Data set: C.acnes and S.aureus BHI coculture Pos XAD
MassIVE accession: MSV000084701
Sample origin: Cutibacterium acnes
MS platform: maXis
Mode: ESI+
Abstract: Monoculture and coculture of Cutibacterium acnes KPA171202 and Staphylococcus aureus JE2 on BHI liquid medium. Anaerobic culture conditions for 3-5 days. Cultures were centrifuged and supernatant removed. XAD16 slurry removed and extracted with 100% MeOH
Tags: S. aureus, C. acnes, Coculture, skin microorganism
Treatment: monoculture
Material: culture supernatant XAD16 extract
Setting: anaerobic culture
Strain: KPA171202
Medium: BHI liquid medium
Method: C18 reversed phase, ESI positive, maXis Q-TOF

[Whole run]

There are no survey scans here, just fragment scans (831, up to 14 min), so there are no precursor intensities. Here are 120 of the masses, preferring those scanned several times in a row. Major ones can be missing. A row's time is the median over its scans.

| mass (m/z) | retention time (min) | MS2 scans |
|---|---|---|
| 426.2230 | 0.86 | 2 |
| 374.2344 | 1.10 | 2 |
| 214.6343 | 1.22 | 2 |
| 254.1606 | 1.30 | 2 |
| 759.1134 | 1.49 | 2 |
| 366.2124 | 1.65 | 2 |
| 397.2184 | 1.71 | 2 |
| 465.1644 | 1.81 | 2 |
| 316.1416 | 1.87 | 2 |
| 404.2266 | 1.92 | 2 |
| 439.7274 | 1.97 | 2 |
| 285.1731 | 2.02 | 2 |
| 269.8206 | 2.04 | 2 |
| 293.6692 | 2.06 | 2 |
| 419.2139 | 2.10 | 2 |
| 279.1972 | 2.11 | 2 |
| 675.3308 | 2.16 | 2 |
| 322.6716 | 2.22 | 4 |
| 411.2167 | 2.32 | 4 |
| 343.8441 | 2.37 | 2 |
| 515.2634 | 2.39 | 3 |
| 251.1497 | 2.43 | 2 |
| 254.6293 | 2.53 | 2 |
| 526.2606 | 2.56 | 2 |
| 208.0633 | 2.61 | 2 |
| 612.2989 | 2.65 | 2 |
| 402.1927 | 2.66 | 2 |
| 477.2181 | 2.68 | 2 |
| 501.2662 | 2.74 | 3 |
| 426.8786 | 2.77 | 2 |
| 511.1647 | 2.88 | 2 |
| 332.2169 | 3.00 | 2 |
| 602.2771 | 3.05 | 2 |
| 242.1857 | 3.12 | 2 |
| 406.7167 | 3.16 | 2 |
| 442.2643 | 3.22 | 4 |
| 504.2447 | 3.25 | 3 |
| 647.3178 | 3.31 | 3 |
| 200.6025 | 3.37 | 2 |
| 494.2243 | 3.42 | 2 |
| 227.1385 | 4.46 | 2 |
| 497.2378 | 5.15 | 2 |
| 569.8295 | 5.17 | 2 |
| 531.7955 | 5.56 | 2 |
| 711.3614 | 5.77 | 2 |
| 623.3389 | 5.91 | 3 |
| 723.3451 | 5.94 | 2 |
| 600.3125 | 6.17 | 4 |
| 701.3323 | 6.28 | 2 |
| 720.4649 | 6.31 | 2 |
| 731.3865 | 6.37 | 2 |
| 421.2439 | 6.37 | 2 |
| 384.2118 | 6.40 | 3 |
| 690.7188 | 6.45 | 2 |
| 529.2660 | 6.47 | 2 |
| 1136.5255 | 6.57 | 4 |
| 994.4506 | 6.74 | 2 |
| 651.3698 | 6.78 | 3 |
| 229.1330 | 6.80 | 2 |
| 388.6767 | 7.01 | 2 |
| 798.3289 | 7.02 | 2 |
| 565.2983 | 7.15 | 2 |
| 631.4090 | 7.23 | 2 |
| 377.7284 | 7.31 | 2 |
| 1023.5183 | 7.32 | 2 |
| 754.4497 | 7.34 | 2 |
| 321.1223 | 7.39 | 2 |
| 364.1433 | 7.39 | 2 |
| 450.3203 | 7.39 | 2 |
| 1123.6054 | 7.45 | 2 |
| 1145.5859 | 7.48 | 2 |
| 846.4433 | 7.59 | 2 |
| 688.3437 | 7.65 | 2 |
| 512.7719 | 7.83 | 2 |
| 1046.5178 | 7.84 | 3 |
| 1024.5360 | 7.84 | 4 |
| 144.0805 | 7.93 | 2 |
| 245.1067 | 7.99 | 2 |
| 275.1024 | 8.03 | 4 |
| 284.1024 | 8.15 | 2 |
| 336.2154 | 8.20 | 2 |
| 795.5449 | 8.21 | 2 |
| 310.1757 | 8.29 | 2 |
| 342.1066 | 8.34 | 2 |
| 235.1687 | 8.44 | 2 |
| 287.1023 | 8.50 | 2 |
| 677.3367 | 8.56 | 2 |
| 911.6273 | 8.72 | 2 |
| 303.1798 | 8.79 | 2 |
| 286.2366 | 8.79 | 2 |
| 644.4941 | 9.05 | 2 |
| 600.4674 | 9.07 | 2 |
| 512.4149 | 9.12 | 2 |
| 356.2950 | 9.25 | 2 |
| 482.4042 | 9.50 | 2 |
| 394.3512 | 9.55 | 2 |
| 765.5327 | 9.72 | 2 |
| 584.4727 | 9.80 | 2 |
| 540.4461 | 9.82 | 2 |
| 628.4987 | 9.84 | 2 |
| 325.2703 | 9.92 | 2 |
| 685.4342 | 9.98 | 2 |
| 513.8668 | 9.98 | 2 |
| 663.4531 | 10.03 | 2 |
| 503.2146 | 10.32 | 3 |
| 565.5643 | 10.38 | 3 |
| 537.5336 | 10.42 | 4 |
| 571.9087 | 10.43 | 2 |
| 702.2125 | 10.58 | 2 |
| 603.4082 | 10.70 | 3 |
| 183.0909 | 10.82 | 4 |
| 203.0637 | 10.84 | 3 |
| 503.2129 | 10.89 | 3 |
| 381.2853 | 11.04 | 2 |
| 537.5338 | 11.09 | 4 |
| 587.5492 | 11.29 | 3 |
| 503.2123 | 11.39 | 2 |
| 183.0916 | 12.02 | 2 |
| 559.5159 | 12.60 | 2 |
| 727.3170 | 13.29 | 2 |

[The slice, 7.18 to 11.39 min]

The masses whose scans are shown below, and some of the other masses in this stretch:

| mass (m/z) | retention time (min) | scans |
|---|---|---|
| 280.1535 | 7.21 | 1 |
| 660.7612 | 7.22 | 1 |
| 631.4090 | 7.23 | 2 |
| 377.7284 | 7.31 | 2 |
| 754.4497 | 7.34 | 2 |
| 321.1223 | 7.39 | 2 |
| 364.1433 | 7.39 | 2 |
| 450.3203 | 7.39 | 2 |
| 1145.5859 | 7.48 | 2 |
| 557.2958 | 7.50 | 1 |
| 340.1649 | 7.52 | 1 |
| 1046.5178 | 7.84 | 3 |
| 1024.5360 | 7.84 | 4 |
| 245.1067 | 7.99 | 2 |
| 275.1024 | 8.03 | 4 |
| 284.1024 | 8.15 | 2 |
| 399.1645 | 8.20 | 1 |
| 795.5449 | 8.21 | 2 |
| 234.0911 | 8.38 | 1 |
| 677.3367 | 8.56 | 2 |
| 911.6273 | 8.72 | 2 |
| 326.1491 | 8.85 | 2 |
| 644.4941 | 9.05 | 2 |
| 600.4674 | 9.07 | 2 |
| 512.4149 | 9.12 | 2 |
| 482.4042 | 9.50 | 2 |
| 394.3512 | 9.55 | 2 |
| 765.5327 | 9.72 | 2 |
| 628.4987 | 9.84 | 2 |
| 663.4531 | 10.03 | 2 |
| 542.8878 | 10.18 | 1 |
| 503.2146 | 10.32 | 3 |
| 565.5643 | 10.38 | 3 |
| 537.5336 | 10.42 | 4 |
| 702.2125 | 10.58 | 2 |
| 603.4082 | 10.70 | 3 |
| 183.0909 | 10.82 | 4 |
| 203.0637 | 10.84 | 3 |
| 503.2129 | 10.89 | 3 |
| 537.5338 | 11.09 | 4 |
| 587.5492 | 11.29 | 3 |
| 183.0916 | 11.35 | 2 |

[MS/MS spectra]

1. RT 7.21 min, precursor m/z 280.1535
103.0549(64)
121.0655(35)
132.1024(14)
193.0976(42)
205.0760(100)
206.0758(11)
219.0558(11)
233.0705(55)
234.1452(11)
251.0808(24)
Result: Ion formula probably C15H22NO4+. Much of the strong signal is not assigned to this ion.

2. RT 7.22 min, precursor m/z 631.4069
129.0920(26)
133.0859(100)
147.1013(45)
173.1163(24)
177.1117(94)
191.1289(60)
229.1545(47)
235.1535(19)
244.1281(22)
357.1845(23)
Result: By mass alone: 133.0859 C6H13O3+.

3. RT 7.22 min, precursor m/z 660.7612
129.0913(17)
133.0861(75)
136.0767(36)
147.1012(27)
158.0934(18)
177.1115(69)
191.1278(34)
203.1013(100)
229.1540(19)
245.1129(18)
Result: By mass alone: 133.0861 C6H13O3+, 129.0913 C7H13O2+.

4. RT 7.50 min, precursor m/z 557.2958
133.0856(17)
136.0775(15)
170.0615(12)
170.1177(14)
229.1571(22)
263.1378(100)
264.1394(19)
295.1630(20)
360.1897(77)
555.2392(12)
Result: C29H41N4O7+; most likely C29H40N4O7 as [M+H]+. No structure assigned. Class: Polypeptides. A better scan would help confirm this.
Annotated peaks:
- 170.1177 C9H16NO2+
- 263.1378 C14H19N2O3+
- 295.1630 C15H23N2O4+
- 360.1897 C19H26N3O4+

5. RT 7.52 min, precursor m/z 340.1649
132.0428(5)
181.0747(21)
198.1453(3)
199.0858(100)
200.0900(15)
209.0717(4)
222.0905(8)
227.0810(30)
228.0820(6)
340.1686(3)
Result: C19H22N3O3+; most likely C19H21N3O3 as [M+H]+. No structure assigned. Class: Harmala alkaloids.
Annotated peaks:
- 181.0747 C12H9N2+
- 199.0858 C12H11N2O+
- 209.0717 C13H9N2O+
- 222.0905 C15H12NO+
- 227.0810 C13H11N2O2+
- 340.1686 precursor
Chance of each structure for C19H21N3O3 [M+H]+:
- CCC(C)C(NC(=O)c1cc2c([nH]c3ccccc32)c(C)n1)C(=O)O 34%
- Cc1nc(C(=O)NC(CC(C)C)C(=O)O)cc2c1[nH]c1ccccc12 23%
- something else 43%

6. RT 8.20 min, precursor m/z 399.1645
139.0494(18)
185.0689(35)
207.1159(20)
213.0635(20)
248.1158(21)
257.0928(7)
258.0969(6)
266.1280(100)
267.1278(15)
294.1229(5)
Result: C20H23N4O5+; most likely C20H22N4O5 as [M+H]+. No structure assigned. Class: Carboxylic acids and derivatives.
Annotated peaks:
- 139.0494 C6H7N2O2+
- 185.0689 C8H11NO4+•
- 207.1159 C16H15+
- 213.0635 C9H11NO5+•
- 248.1158 C13H16N2O3+•
- 257.0928 C14H13N2O3+
- 266.1280 C16H16N3O+
- 294.1229 C17H16N3O2+
Chance of each structure for C20H22N4O5 [M+H]+:
- CC(C)C(NC(=O)c1cc2c(cn1)[nH]c1ccccc12)C(=O)NC(CO)C(=O)O (in silico) 22%
- something else 78%

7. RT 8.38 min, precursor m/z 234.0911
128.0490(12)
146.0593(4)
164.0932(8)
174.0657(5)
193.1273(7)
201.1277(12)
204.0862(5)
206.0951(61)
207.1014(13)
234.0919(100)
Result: C16H12NO+; most likely C16H11NO as [M+H]+. No structure assigned.
Annotated peaks:
- 128.0490 C9H6N+
- 146.0593 C9H8NO+ loss of C7H4
- 206.0951 C15H12N+ loss of CO
- 234.0919 precursor

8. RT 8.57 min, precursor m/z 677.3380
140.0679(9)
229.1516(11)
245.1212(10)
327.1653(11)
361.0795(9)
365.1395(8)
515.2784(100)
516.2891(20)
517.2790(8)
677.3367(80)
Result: C30H54NaO15+; most likely C30H54O15 as [M+Na]+. No structure assigned. A better scan would help confirm this.
Annotated peaks:
- 327.1653 C13H27O9+
- 515.2784 C24H44NaO10+
- 677.3367 precursor

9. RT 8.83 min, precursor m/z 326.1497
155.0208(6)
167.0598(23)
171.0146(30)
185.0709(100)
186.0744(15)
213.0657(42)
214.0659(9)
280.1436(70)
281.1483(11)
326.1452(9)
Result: C18H20N3O3+; most likely C18H19N3O3 as [M+H]+. No structure assigned. Class: Carboxylic acids and derivatives.
Annotated peaks:
- 167.0598 C11H7N2+
- 185.0709 C11H9N2O+
- 213.0657 C12H9N2O2+
- 280.1436 C17H18N3O+ loss of CH2O2
Chance of each structure for C18H19N3O3 [M+H]+:
- CC(C)CC(NC(=O)c1cc2c(cn1)[nH]c1ccccc12)C(=O)O 51%
- CCC(C)C(NC(=O)c1cc2c(cn1)[nH]c1ccccc12)C(=O)O 7%
- something else 42%

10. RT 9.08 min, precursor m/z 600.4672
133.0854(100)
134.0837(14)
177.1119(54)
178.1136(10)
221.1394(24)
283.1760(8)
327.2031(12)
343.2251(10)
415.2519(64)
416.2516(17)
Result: The ion is C30H66NO10+. Class: Organooxygen compounds.
Annotated peaks:
- 133.0854 C6H13O3+
- 177.1119 C8H17O4+
- 221.1394 C13H19NO2+•
- 283.1760 C12H27O7+
- 327.2031 C17H29NO5+•
- 415.2519 C18H39O10+

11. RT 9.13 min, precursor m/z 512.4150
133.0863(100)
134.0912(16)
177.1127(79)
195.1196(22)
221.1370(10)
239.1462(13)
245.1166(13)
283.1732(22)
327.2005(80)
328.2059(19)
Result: C26H58NO8+; most likely C26H54O8 as [M+NH4]+. No structure assigned. Class: Organooxygen compounds.
Annotated peaks:
- 133.0863 C6H13O3+
- 177.1127 C8H17O4+
- 221.1370 C10H21O5+
- 283.1732 C12H27O7+
- 327.2005 C14H31O8+
Chance of each structure for C26H54O8 [M+NH4]+:
- Dodecylheptaglycol, CCCCCCCCCCCCOCCOCCOCCOCCOCCOCCOCCO 38%
- CCCCCCCCCCC(C)OCCOCCOCCOCCOCCOCCOCCO (in silico) 4%
- CCCCCCCC(CCCC)OCCOCCOCCOCCOCCOCCOCCO 4%
- something else 54%

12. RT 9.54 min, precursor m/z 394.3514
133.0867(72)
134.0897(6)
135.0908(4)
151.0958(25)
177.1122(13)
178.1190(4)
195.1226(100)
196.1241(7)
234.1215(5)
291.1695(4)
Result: C21H48NO5+; most likely C21H44O5 as [M+NH4]+. No structure assigned. Class: Organooxygen compounds.
Annotated peaks:
- 151.0958 C6H15O4+
- 195.1226 C8H19O5+
Chance of each structure for C21H44O5 [M+NH4]+:
- 2-[2-[2-(2-tridecoxyethoxy)ethoxy]ethoxy]ethanol, CCCCCCCCCCCCCOCCOCCOCCOCCO 43%
- 2-[2-[2-(2-tridecan-7-yloxyethoxy)ethoxy]ethoxy]ethanol, CCCCCCC(CCCCCC)OCCOCCOCCOCCO 3%
- CCCCCCCCCCCC(C)OCCOCCOCCOCCO (in silico) 3%
- something else 51%

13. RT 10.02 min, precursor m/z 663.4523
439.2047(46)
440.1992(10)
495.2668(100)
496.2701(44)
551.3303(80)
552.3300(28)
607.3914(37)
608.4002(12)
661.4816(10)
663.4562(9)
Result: [M+H]+, C42H63O4P, CC(C)(C)c1ccc(OP(=O)(Oc2ccc(C(C)(C)C)cc2C(C)(C)C)Oc2ccc(C(C)(C)C)cc2C(C)(C)C)c(C(C)(C)C)c1, Tris(2,4-di-tert-butylphenyl)phosphate [level 2]. Compound class: Organic acids and derivatives / Organic phosphoric acids and derivatives.
Annotated peaks:
- 439.2047 C26H32O4P+
- 495.2668 C30H40O4P+
- 551.3303 C34H48O4P+
- 607.3914 C38H56O4P+ loss of C4H8
- 608.4002 C38H57O4P+•
- 663.4562 precursor

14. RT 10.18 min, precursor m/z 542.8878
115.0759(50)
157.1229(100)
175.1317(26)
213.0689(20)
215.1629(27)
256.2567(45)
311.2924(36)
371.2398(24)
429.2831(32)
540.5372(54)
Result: By mass alone: 157.1229 C9H17O2+, 115.0759 C6H11O2+.

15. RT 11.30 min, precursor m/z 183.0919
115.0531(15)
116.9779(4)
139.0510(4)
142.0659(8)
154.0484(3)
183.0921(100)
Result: The ion is C12H11N2+.
Annotated peaks:
- 115.0531 C9H7+ loss of C3H4N2
- 142.0659 C10H8N+ loss of C2H3N
- 183.0921 precursor

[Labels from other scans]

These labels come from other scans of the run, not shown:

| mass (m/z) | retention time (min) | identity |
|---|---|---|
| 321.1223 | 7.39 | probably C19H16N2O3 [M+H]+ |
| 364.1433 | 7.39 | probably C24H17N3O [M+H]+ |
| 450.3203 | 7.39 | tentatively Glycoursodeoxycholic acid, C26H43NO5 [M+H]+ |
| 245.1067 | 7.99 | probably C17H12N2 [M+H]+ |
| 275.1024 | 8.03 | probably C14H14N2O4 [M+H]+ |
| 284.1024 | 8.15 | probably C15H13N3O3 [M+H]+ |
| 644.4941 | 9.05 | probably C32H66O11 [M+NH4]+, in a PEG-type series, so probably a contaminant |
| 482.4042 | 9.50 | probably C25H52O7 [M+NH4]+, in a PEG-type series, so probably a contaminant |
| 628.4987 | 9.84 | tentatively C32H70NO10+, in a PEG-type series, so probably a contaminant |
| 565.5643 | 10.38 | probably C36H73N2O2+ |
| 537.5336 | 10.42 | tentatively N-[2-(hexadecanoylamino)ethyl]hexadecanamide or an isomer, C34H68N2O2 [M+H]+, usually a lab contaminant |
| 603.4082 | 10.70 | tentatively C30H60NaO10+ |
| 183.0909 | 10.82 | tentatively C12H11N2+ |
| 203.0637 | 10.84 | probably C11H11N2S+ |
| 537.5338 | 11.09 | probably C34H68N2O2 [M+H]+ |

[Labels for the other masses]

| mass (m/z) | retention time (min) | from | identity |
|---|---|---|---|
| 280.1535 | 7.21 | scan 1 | tentatively C15H22NO4+ (the spectrum may be mixed) |
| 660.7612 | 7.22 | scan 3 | unknown |
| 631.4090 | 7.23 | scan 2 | unknown |
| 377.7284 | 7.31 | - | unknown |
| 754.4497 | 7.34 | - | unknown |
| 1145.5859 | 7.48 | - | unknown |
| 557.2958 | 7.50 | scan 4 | probably C29H40N4O7 [M+H]+ |
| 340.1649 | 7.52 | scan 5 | probably C19H21N3O3 [M+H]+ |
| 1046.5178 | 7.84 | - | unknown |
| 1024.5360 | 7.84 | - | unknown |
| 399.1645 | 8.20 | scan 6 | probably C20H22N4O5 [M+H]+ |
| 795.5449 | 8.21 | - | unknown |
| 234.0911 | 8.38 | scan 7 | probably C16H11NO [M+H]+ |
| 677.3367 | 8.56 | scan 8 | probably C30H54O15 [M+Na]+ |
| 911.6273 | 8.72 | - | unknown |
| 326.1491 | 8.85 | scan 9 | probably C18H19N3O3 [M+H]+ |
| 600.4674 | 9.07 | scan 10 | C30H66NO10+, in a PEG-type series, so probably a contaminant |
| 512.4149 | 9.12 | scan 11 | probably C26H54O8 [M+NH4]+, in a PEG-type series, so probably a contaminant |
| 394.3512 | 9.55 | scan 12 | probably C21H44O5 [M+NH4]+, in a PEG-type series, so probably a contaminant |
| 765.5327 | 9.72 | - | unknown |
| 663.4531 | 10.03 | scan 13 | putatively Tris(2,4-di-tert-butylphenyl)phosphate, C42H63O4P [M+H]+, usually a lab contaminant |
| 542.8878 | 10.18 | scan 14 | unknown |
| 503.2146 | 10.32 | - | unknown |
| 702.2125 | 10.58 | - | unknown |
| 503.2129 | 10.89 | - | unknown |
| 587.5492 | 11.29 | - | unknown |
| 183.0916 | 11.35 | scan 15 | C12H11N2+ |